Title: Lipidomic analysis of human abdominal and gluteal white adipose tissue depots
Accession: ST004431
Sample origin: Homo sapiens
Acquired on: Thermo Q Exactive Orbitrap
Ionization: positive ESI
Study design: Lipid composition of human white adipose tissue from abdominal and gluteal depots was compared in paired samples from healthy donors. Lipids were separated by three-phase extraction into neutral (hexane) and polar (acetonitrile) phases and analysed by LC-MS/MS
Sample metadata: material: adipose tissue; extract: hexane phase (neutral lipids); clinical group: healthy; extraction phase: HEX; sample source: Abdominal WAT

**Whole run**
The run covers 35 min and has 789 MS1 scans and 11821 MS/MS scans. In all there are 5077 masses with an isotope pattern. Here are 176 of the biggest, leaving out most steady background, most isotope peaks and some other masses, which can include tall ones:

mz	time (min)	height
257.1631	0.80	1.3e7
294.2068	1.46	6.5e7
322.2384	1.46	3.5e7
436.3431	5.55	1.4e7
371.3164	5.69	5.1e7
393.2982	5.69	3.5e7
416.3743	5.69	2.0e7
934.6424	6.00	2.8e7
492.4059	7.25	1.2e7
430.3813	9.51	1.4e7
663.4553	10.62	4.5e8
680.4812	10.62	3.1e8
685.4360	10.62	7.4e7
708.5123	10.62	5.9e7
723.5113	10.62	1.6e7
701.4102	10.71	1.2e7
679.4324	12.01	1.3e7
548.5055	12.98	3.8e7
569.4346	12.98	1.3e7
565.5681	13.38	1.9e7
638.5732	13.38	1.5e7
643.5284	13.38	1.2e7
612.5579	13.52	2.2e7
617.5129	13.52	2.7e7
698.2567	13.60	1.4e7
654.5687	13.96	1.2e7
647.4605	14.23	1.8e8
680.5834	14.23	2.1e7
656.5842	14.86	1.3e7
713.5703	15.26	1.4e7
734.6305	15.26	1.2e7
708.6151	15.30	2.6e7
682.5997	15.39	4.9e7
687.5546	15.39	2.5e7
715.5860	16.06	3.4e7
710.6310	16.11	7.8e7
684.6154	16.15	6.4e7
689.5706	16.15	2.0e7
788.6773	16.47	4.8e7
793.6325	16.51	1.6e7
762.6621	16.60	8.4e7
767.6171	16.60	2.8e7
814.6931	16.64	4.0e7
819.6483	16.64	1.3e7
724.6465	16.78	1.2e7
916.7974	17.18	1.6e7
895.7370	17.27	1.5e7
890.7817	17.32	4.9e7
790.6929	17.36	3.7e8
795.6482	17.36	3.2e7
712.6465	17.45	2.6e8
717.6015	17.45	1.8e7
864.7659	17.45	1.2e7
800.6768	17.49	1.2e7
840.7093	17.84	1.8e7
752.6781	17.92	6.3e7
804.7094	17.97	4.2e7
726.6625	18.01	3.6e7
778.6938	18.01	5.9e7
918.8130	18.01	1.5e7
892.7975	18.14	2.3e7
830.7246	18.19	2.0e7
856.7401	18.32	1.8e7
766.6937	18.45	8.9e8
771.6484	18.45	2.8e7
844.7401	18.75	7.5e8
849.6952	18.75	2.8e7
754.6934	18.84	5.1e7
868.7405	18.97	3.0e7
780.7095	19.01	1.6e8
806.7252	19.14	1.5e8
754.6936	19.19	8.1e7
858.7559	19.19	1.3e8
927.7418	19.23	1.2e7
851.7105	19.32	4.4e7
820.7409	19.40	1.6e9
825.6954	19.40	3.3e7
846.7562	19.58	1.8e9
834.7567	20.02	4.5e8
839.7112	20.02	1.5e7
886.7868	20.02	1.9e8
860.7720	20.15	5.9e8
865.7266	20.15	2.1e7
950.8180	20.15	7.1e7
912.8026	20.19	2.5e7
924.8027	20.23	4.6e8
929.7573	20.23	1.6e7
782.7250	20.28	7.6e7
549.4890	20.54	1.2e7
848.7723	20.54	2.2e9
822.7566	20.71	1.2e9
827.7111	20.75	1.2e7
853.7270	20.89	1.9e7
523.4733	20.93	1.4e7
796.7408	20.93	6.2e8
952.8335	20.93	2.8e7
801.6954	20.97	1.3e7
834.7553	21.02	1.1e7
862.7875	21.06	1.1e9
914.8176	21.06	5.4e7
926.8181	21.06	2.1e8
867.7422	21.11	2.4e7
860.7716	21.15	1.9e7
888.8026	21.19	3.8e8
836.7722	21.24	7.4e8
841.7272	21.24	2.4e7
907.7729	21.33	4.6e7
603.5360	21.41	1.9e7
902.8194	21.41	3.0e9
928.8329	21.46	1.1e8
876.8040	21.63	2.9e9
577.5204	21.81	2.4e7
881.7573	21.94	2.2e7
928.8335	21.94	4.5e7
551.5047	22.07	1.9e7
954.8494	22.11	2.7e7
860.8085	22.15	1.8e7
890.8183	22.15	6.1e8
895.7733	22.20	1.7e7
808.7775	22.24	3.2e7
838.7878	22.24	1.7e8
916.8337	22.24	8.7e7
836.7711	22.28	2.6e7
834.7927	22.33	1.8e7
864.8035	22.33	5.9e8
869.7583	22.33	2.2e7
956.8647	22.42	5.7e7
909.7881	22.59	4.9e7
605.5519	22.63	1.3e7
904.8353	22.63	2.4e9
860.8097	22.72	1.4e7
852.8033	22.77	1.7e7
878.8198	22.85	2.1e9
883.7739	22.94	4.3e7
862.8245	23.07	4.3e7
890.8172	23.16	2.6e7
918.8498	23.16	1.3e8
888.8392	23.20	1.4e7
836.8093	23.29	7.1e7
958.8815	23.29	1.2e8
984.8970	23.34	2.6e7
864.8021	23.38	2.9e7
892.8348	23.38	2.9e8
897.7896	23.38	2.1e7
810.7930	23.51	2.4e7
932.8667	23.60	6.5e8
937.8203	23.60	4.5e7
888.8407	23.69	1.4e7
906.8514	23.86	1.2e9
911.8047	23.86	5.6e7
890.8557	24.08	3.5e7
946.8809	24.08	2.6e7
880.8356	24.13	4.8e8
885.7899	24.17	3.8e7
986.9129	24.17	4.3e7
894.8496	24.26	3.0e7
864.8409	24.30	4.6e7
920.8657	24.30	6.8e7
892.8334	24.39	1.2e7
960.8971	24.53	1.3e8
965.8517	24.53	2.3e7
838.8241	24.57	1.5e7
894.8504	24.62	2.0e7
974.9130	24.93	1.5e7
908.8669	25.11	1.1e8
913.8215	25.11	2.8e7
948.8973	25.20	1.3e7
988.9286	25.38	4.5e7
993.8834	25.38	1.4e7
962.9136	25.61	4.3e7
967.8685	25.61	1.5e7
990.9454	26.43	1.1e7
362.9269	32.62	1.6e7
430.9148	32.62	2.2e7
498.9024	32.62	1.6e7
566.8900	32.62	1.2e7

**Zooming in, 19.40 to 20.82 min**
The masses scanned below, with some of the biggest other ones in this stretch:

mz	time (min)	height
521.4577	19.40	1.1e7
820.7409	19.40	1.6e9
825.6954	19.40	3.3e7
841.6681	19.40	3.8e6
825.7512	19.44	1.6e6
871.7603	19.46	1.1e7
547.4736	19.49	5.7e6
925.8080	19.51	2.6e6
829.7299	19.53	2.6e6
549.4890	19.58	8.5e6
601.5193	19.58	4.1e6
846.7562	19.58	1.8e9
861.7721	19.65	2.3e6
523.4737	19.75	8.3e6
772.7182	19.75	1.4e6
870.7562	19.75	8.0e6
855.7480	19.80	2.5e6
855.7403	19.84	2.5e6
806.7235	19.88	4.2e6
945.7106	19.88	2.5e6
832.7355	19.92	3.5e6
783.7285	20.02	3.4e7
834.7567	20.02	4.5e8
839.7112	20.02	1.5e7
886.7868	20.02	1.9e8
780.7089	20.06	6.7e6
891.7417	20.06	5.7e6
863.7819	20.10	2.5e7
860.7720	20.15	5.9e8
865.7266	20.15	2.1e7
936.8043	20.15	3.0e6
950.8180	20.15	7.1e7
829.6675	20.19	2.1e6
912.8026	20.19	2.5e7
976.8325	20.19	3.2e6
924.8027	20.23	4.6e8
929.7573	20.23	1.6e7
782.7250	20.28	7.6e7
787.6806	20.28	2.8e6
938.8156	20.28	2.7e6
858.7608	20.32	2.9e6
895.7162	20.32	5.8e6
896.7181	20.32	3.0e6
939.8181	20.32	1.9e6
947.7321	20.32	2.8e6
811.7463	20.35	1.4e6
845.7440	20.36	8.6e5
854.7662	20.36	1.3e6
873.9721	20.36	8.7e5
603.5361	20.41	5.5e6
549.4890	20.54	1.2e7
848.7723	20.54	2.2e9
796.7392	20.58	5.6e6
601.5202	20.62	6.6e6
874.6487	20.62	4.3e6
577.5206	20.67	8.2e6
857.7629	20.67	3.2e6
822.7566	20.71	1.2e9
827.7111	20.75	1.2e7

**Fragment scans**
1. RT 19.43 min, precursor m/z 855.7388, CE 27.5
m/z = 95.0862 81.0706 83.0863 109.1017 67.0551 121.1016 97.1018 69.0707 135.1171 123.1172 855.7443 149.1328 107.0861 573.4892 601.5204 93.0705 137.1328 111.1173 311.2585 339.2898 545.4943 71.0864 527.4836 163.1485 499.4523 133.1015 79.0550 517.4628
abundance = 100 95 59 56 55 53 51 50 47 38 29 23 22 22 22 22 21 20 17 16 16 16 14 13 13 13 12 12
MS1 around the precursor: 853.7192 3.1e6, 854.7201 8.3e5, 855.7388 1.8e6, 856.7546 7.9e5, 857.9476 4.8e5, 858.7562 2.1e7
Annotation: Small ions: 163.1485 C12H19+, 133.1015 C10H13+, 111.1173 C8H15+, 109.1017 C8H13+, 107.0861 C8H11+, 97.1018 C7H13+, 95.0862 C7H11+, 93.0705 C7H9+, 83.0863 C6H11+, 81.0706 C6H9+, 79.0550 C6H7+, 71.0864 C5H11+, 69.0707 C5H9+, 67.0551 C5H7+.

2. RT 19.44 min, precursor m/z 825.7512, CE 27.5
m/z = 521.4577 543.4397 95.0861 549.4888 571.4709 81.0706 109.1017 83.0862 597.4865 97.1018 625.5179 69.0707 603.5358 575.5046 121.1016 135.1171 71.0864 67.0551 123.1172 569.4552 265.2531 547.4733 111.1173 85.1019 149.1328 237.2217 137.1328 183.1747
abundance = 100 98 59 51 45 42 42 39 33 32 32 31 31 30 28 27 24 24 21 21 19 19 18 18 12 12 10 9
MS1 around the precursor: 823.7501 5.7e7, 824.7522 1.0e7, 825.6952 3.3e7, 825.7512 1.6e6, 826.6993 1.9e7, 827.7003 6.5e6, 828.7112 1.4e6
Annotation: Small ions: 111.1173 C8H15+, 109.1017 C8H13+, 97.1018 C7H13+, 95.0861 C7H11+, 85.1019 C6H13+, 83.0862 C6H11+, 81.0706 C6H9+, 71.0864 C5H11+, 69.0707 C5H9+, 67.0551 C5H7+. The spectrum may be mixed.

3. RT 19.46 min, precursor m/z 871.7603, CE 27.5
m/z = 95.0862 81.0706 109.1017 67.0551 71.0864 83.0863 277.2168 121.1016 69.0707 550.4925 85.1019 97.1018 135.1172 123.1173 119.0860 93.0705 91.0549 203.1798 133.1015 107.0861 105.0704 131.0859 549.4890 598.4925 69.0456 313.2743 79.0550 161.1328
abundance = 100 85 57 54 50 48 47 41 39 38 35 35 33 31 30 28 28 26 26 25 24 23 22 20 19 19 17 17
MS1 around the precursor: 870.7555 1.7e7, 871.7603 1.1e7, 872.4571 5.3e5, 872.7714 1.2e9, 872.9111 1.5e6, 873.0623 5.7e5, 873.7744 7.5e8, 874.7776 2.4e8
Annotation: Tentative composition C55H100NO6+.

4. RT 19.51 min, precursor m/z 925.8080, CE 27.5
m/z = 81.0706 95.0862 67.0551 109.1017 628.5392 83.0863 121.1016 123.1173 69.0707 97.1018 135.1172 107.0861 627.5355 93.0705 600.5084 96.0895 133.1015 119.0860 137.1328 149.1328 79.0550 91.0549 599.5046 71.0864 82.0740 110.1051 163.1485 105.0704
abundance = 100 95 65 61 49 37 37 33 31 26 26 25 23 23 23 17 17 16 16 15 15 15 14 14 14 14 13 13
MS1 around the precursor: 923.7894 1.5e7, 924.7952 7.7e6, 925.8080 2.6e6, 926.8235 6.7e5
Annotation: Tentative composition C59H106NO6+.

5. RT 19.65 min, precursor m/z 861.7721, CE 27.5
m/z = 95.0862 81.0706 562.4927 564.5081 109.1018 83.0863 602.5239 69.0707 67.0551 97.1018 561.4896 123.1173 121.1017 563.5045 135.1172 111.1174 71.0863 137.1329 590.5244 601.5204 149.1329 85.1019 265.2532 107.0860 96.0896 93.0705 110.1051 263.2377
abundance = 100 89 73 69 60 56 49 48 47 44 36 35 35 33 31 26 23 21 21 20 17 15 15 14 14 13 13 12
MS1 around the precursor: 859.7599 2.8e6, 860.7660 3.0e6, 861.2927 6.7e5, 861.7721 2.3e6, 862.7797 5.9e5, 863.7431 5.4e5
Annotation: Tentative composition C54H102NO6+.

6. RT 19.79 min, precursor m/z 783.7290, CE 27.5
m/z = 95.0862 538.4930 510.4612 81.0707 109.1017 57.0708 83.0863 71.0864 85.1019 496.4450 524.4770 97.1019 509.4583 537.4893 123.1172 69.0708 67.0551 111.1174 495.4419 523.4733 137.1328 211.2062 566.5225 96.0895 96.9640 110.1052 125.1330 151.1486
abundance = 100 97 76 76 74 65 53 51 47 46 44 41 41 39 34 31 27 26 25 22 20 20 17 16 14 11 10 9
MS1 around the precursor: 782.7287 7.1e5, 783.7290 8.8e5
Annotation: Tentative composition C48H96NO6+.

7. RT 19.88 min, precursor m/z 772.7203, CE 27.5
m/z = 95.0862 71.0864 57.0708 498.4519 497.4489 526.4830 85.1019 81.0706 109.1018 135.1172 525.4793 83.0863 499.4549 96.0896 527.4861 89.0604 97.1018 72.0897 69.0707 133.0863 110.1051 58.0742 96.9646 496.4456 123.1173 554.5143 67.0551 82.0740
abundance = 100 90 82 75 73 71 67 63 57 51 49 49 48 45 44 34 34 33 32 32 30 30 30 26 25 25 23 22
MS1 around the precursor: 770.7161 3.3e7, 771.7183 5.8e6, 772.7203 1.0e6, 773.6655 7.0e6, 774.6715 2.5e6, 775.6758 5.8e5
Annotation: Small ions: 133.0863 C6H13O3+, 109.1018 C8H13+, 97.1018 C7H13+, 95.0862 C7H11+, 89.0604 C4H9O2+, 85.1019 C6H13+, 83.0863 C6H11+, 81.0706 C6H9+, 71.0864 C5H11+, 69.0707 C5H9+, 67.0551 C5H7+. Possible markers: 133.0863 (polyethylene glycol unit), 89.0604 (polyethylene glycol unit).

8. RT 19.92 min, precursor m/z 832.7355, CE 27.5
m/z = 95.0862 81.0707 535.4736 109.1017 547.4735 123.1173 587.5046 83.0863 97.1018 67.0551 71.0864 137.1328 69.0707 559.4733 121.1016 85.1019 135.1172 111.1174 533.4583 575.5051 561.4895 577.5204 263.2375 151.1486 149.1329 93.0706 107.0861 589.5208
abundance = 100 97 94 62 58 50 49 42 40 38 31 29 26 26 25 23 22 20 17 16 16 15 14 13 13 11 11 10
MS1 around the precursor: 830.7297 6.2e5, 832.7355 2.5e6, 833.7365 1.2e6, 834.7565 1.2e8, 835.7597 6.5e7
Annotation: Small ions: 151.1486 C11H19+, 111.1174 C8H15+, 109.1017 C8H13+, 107.0861 C8H11+, 97.1018 C7H13+, 95.0862 C7H11+, 93.0706 C7H9+, 85.1019 C6H13+, 83.0863 C6H11+, 81.0707 C6H9+, 71.0864 C5H11+, 69.0707 C5H9+, 67.0551 C5H7+.

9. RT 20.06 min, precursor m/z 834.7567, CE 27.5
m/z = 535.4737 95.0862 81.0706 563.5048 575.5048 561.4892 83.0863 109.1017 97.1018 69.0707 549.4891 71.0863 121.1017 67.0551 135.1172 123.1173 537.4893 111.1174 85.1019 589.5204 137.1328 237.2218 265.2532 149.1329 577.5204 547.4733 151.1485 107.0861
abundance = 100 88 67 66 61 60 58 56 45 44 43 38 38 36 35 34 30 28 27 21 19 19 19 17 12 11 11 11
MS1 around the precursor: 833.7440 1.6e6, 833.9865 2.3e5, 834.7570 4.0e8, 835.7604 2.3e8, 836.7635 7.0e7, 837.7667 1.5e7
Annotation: triacylglycerol; TG 49:2; C52H96O6; [M+NH4]+.
Peak formulas, by exact mass: 67.0551 C5H7+; 69.0707 C5H9+; 71.0863 C5H11+; 81.0706 C6H9+; 83.0863 C6H11+; 85.1019 C6H13+; 95.0862 C7H11+; 97.1018 C7H13+; 107.0861 C8H11+; 109.1017 C8H13+; 111.1174 C8H15+; 151.1485 C11H19+; 237.2218 C16H29O+; 265.2532 C18H33O+; 535.4737 C34H63O4+; 537.4893 C34H65O4+; 547.4733 C35H63O4+; 549.4891 C35H65O4+; 561.4892 C36H65O4+; 563.5048 C36H67O4+; 575.5048 C37H67O4+; 577.5204 C37H69O4+; 589.5204 C38H69O4+

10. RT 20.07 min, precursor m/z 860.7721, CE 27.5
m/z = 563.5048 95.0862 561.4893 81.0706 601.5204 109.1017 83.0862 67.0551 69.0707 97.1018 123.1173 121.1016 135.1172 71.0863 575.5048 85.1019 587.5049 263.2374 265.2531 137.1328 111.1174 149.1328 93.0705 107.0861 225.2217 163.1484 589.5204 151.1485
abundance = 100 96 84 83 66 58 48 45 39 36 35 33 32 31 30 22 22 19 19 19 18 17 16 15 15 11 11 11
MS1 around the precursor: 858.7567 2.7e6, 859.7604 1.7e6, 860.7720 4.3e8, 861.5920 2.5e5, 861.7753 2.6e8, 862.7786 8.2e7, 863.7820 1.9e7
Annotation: Level 3: TG 51:3 | C54H98O6 | [M+NH4]+. Only the total of carbons and double bonds is known.
Peak formulas, by exact mass: 67.0551 C5H7+; 69.0707 C5H9+; 71.0863 C5H11+; 81.0706 C6H9+; 83.0862 C6H11+; 85.1019 C6H13+; 93.0705 C7H9+; 95.0862 C7H11+; 97.1018 C7H13+; 107.0861 C8H11+; 109.1017 C8H13+; 111.1174 C8H15+; 151.1485 C11H19+; 163.1484 C12H19+; 225.2217 C15H29O+; 263.2374 C18H31O+; 265.2531 C18H33O+; 561.4893 C36H65O4+; 563.5048 C36H67O4+; 575.5048 C37H67O4+; 587.5049 C38H67O4+; 589.5204 C38H69O4+; 601.5204 C39H69O4+

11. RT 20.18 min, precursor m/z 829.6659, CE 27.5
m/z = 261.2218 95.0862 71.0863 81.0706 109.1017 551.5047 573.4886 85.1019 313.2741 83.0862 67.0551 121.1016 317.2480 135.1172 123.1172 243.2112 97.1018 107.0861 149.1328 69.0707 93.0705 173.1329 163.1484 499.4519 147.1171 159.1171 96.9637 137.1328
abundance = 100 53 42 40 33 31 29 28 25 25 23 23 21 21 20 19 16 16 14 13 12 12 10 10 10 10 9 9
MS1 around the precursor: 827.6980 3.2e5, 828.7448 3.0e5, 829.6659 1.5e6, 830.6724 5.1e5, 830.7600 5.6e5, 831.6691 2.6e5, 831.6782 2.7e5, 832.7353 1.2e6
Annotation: Small ions: 173.1329 C13H17+, 109.1017 C8H13+, 107.0861 C8H11+, 97.1018 C7H13+, 95.0862 C7H11+, 93.0705 C7H9+, 85.1019 C6H13+, 83.0862 C6H11+, 81.0706 C6H9+, 71.0863 C5H11+, 69.0707 C5H9+, 67.0551 C5H7+.

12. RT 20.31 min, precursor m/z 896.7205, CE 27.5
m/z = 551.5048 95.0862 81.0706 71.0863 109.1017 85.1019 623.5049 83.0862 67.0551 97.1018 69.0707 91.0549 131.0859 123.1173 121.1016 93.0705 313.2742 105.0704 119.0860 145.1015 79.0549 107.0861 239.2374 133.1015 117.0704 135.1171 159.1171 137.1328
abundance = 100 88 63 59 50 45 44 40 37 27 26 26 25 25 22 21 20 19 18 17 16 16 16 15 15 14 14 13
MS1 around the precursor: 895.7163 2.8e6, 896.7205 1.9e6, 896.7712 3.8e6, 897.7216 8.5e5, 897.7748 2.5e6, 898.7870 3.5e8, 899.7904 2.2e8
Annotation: Small ions: 159.1171 C12H15+, 145.1015 C11H13+, 133.1015 C10H13+, 131.0859 C10H11+, 119.0860 C9H11+, 117.0704 C9H9+, 109.1017 C8H13+, 107.0861 C8H11+, 105.0704 C8H9+, 97.1018 C7H13+, 95.0862 C7H11+, 93.0705 C7H9+, 91.0549 C7H7+, 85.1019 C6H13+, 83.0862 C6H11+, 81.0706 C6H9+, 79.0549 C6H7+, 71.0863 C5H11+, 69.0707 C5H9+, 67.0551 C5H7+. Possible markers: 91.0549 (benzyl or tropylium). The spectrum may be mixed.

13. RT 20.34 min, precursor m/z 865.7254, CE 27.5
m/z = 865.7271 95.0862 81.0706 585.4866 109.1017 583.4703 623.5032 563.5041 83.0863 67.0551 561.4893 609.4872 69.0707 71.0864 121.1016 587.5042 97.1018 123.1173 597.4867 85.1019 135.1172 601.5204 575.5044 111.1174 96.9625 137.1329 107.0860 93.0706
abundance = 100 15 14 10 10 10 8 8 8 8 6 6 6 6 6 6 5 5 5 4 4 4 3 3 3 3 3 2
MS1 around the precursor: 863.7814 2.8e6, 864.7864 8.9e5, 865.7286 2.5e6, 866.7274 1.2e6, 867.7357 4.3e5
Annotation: This mass peaks at the same time as that of scan 10, and together they fit one molecule, C54H98O6, as [M+NH4]+ there and [M+Na]+ here. So this ion is probably C54H98NaO6+.
Peak formulas, by exact mass: 67.0551 C5H7+; 69.0707 C5H9+; 71.0864 C5H11+; 81.0706 C6H9+; 83.0863 C6H11+; 85.1019 C6H13+; 93.0706 C7H9+; 95.0862 C7H11+; 97.1018 C7H13+; 107.0860 C8H11+; 109.1017 C8H13+; 111.1174 C8H15+; 563.5041 C34H68NaO4+; 575.5044 C35H68NaO4+; 585.4866 C36H66NaO4+; 587.5042 C36H68NaO4+; 597.4867 C37H66NaO4+; 609.4872 C38H66NaO4+; 623.5032 C39H68NaO4+; 865.7271 C54H98NaO6+ (precursor)

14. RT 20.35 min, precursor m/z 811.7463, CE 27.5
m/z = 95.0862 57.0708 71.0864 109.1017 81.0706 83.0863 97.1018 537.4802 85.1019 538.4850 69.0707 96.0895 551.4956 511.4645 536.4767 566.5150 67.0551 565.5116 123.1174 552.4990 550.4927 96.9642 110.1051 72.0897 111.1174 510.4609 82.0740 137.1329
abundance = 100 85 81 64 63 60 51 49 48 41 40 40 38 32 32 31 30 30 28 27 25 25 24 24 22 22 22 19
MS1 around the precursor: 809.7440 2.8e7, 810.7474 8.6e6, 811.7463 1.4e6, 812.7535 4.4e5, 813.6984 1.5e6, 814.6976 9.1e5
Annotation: Small ions: 111.1174 C8H15+, 109.1017 C8H13+, 97.1018 C7H13+, 95.0862 C7H11+, 85.1019 C6H13+, 83.0863 C6H11+, 81.0706 C6H9+, 71.0864 C5H11+, 69.0707 C5H9+, 67.0551 C5H7+.

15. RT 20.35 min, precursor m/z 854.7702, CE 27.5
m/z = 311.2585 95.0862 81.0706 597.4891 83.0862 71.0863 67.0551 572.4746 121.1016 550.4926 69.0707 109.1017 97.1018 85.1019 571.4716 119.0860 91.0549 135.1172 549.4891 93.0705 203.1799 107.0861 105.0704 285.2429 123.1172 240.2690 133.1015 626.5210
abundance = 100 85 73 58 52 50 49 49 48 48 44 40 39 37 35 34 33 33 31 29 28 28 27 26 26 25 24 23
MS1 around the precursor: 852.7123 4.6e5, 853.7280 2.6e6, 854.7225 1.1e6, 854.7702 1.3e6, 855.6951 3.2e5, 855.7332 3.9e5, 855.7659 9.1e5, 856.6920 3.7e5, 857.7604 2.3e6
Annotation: Small ions: 133.1015 C10H13+, 119.0860 C9H11+, 109.1017 C8H13+, 107.0861 C8H11+, 105.0704 C8H9+, 97.1018 C7H13+, 95.0862 C7H11+, 93.0705 C7H9+, 91.0549 C7H7+, 85.1019 C6H13+, 83.0862 C6H11+, 81.0706 C6H9+, 71.0863 C5H11+, 69.0707 C5H9+, 67.0551 C5H7+. Possible markers: 91.0549 (benzyl or tropylium).

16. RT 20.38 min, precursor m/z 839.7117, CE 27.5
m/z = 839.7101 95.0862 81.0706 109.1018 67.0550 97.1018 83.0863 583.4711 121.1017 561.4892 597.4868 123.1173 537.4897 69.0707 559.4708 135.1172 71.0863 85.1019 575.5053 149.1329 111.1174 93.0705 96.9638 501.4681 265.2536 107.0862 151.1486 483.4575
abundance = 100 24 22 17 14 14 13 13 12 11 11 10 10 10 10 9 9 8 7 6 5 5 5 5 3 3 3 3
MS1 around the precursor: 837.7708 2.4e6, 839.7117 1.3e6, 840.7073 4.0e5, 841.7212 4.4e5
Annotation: This mass peaks at the same time as that of scan 9, and the two masses fit one molecule, C52H96O6, as [M+NH4]+ there and [M+Na]+ here. That would make the ion C52H96NaO6+.
Peak formulas, by exact mass: 67.0550 C5H7+; 69.0707 C5H9+; 71.0863 C5H11+; 81.0706 C6H9+; 83.0863 C6H11+; 85.1019 C6H13+; 93.0705 C7H9+; 95.0862 C7H11+; 97.1018 C7H13+; 107.0862 C8H11+; 109.1018 C8H13+; 111.1174 C8H15+; 151.1486 C11H19+; 265.2536 C18H33O+; 559.4708 C34H64NaO4+; 583.4711 C36H64NaO4+; 597.4868 C37H66NaO4+; 839.7101 C52H96NaO6+ (precursor)

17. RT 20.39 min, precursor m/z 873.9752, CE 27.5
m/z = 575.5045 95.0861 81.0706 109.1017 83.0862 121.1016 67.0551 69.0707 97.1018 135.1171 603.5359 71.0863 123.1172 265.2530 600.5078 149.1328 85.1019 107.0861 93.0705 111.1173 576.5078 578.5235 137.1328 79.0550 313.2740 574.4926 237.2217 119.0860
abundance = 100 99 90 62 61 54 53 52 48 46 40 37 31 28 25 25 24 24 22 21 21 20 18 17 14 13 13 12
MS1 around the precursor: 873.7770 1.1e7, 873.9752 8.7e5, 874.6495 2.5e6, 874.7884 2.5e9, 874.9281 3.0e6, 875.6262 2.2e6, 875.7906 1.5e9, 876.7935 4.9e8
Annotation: Small ions: 119.0860 C9H11+, 111.1173 C8H15+, 109.1017 C8H13+, 107.0861 C8H11+, 97.1018 C7H13+, 95.0861 C7H11+, 93.0705 C7H9+, 85.1019 C6H13+, 83.0862 C6H11+, 81.0706 C6H9+, 79.0550 C6H7+, 71.0863 C5H11+, 69.0707 C5H9+, 67.0551 C5H7+. The spectrum may be mixed.

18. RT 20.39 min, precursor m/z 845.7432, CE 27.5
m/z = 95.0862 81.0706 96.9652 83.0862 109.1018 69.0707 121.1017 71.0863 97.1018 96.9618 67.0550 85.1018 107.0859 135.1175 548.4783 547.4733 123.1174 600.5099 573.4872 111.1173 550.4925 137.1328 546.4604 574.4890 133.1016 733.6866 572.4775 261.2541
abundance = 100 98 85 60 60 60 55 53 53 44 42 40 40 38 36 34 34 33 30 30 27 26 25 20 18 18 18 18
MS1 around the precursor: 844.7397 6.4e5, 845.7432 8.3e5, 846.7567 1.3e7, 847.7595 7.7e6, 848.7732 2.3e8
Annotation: Small ions: 133.1016 C10H13+, 111.1173 C8H15+, 109.1018 C8H13+, 107.0859 C8H11+, 97.1018 C7H13+, 95.0862 C7H11+, 85.1018 C6H13+, 83.0862 C6H11+, 81.0706 C6H9+, 71.0863 C5H11+, 69.0707 C5H9+, 67.0550 C5H7+.

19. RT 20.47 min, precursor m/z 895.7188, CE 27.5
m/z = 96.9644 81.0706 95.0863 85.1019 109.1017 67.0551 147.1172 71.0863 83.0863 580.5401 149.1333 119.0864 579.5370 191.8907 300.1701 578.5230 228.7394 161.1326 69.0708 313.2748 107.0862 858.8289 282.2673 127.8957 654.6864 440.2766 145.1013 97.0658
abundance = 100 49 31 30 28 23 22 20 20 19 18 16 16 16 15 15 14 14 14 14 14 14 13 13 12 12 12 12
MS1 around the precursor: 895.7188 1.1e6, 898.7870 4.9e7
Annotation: Tentative composition C55H100KO6+. This ion alone may not settle the call.
Peak formulas, by exact mass: 67.0551 C5H7+; 69.0708 C5H9+; 71.0863 C5H11+; 81.0706 C6H9+; 83.0863 C6H11+; 85.1019 C6H13+; 95.0863 C7H11+; 97.0658 C6H9O+; 107.0862 C8H11+; 109.1017 C8H13+; 119.0864 C9H11+; 145.1013 C11H13+; 147.1172 C11H15+; 161.1326 C12H17+; 313.2748 C19H37O3+; 578.5230 C39H71K+•; 579.5370 C37H71O4+

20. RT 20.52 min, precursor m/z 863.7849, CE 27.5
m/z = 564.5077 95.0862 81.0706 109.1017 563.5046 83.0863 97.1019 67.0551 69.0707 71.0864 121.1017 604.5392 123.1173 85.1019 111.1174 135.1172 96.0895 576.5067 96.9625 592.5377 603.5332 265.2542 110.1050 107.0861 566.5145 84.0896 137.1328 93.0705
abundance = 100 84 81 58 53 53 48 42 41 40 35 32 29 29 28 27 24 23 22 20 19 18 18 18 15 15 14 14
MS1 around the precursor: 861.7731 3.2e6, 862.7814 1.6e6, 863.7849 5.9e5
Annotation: Composition C53H103N2O6+; not identified further. This ion alone may not settle the call.
Peak formulas, by exact mass: 67.0551 C5H7+; 69.0707 C5H9+; 71.0864 C5H11+; 81.0706 C6H9+; 83.0863 C6H11+; 85.1019 C6H13+; 93.0705 C7H9+; 95.0862 C7H11+; 97.1019 C7H13+; 107.0861 C8H11+; 109.1017 C8H13+; 111.1174 C8H15+; 265.2542 C18H33O+; 563.5046 C36H67O4+; 603.5332 C34H71N2O6+

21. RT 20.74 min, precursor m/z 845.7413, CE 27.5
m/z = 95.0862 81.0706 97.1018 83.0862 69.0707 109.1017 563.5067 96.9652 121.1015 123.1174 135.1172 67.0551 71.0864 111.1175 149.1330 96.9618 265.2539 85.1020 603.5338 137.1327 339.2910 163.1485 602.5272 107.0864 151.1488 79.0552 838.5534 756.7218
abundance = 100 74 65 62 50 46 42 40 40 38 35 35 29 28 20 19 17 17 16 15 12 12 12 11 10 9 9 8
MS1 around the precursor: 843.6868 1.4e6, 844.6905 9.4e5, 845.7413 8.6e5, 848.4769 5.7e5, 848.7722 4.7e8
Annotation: Small ions: 163.1485 C12H19+, 151.1488 C11H19+, 111.1175 C8H15+, 109.1017 C8H13+, 107.0864 C8H11+, 97.1018 C7H13+, 95.0862 C7H11+, 85.1020 C6H13+, 83.0862 C6H11+, 81.0706 C6H9+, 71.0864 C5H11+, 69.0707 C5H9+, 67.0551 C5H7+.

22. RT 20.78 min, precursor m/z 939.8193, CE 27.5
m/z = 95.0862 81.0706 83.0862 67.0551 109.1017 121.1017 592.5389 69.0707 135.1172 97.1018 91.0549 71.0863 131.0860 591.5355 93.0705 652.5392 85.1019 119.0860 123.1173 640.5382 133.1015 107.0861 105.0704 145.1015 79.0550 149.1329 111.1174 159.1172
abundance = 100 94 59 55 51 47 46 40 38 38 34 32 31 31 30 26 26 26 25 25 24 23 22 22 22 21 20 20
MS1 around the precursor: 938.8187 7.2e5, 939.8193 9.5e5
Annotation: Tentative composition C60H108NO6+.

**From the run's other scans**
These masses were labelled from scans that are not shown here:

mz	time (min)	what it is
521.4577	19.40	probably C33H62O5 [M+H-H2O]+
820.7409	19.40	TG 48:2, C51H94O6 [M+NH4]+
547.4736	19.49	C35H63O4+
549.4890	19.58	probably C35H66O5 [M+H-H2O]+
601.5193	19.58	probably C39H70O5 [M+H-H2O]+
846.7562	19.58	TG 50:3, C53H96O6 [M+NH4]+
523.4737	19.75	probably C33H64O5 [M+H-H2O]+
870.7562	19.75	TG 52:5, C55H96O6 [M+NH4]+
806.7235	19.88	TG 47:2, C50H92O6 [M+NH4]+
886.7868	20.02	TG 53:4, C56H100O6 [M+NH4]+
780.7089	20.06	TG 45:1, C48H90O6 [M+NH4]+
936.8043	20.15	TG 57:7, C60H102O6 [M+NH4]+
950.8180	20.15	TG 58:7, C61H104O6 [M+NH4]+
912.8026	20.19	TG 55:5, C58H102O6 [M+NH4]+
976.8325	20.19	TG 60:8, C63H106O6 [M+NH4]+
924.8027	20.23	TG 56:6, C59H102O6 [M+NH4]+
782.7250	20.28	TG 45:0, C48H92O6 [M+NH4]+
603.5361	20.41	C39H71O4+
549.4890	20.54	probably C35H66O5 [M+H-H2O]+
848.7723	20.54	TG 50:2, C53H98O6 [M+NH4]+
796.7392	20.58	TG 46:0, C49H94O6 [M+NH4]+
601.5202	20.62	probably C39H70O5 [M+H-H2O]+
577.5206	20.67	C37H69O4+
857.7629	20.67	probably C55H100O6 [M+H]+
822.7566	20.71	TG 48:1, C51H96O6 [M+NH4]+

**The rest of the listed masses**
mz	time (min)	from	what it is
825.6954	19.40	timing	probably [M+Na]+ of the molecule that gives 820.7409 (TG 48:2)
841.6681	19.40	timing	probably [M+K]+ of the molecule that gives 820.7409 (TG 48:2)
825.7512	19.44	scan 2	unknown
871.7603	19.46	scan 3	perhaps an isotope peak of C55H100NO6+
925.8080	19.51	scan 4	perhaps an isotope peak of C59H106NO6+
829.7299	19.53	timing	probably [M+H]+ of the molecule that gives 846.7562 (TG 50:3)
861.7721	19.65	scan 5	perhaps an isotope peak of C54H102NO6+
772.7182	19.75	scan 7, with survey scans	probably an isotope peak of 768.7094
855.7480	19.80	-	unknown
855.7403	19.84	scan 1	unknown
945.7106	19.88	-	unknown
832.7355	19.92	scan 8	unknown
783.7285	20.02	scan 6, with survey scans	probably an isotope peak of 782.7253
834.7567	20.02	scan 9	TG 49:2, C52H96O6 [M+NH4]+
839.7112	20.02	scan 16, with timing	probably [M+Na]+ of the molecule that gives 834.7567 (TG 49:2)
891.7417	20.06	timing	probably [M+Na]+ of the molecule that gives 886.7868 (TG 53:4)
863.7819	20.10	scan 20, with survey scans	probably an isotope peak of 860.7720, and not the ion that its scan alone suggests
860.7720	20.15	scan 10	TG 51:3, C54H98O6 [M+NH4]+
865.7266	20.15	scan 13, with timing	probably [M+Na]+ of the molecule that gives 860.7720 (TG 51:3)
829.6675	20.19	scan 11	unknown
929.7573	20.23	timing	probably [M+Na]+ of the molecule that gives 924.8027 (TG 56:6)
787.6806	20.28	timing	probably [M+Na]+ of the molecule that gives 782.7250 (TG 45:0)
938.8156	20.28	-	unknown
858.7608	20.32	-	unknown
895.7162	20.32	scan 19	tentatively C55H100KO6+
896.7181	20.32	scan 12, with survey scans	probably an isotope peak of 895.7162
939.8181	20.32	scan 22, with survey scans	probably an isotope peak of 938.8156
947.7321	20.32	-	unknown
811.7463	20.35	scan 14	unknown
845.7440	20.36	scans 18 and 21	unknown
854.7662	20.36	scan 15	unknown
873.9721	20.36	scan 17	unknown
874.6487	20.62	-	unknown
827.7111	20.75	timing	probably [M+Na]+ of the molecule that gives 822.7566 (TG 48:1)

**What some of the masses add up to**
- At 19.40 min, 3 masses probably come from one molecule, TG 48:2 (C51H94O6): 820.7409 [M+NH4]+, 825.6954 [M+Na]+ and 841.6681 [M+K]+.
- At 19.58 min, 2 masses probably come from one molecule, TG 50:3 (C53H96O6): 846.7562 [M+NH4]+ and 829.7299 [M+H]+.
- At 20.02 min, 2 masses probably come from one molecule, TG 49:2 (C52H96O6): 834.7567 [M+NH4]+ and 839.7112 [M+Na]+.
- At 20.02 min, 2 masses probably come from one molecule, TG 53:4 (C56H100O6): 886.7868 [M+NH4]+ and 891.7417 [M+Na]+.
- At 20.15 min, 2 masses probably come from one molecule, TG 51:3 (C54H98O6): 860.7720 [M+NH4]+ and 865.7266 [M+Na]+.
- At 20.23 min, 2 masses probably come from one molecule, TG 56:6 (C59H102O6): 924.8027 [M+NH4]+ and 929.7573 [M+Na]+.
- At 20.28 min, 2 masses probably come from one molecule, TG 45:0 (C48H92O6): 782.7250 [M+NH4]+ and 787.6806 [M+Na]+.
- At 20.71 min, 2 masses probably come from one molecule, TG 48:1 (C51H96O6): 822.7566 [M+NH4]+ and 827.7111 [M+Na]+.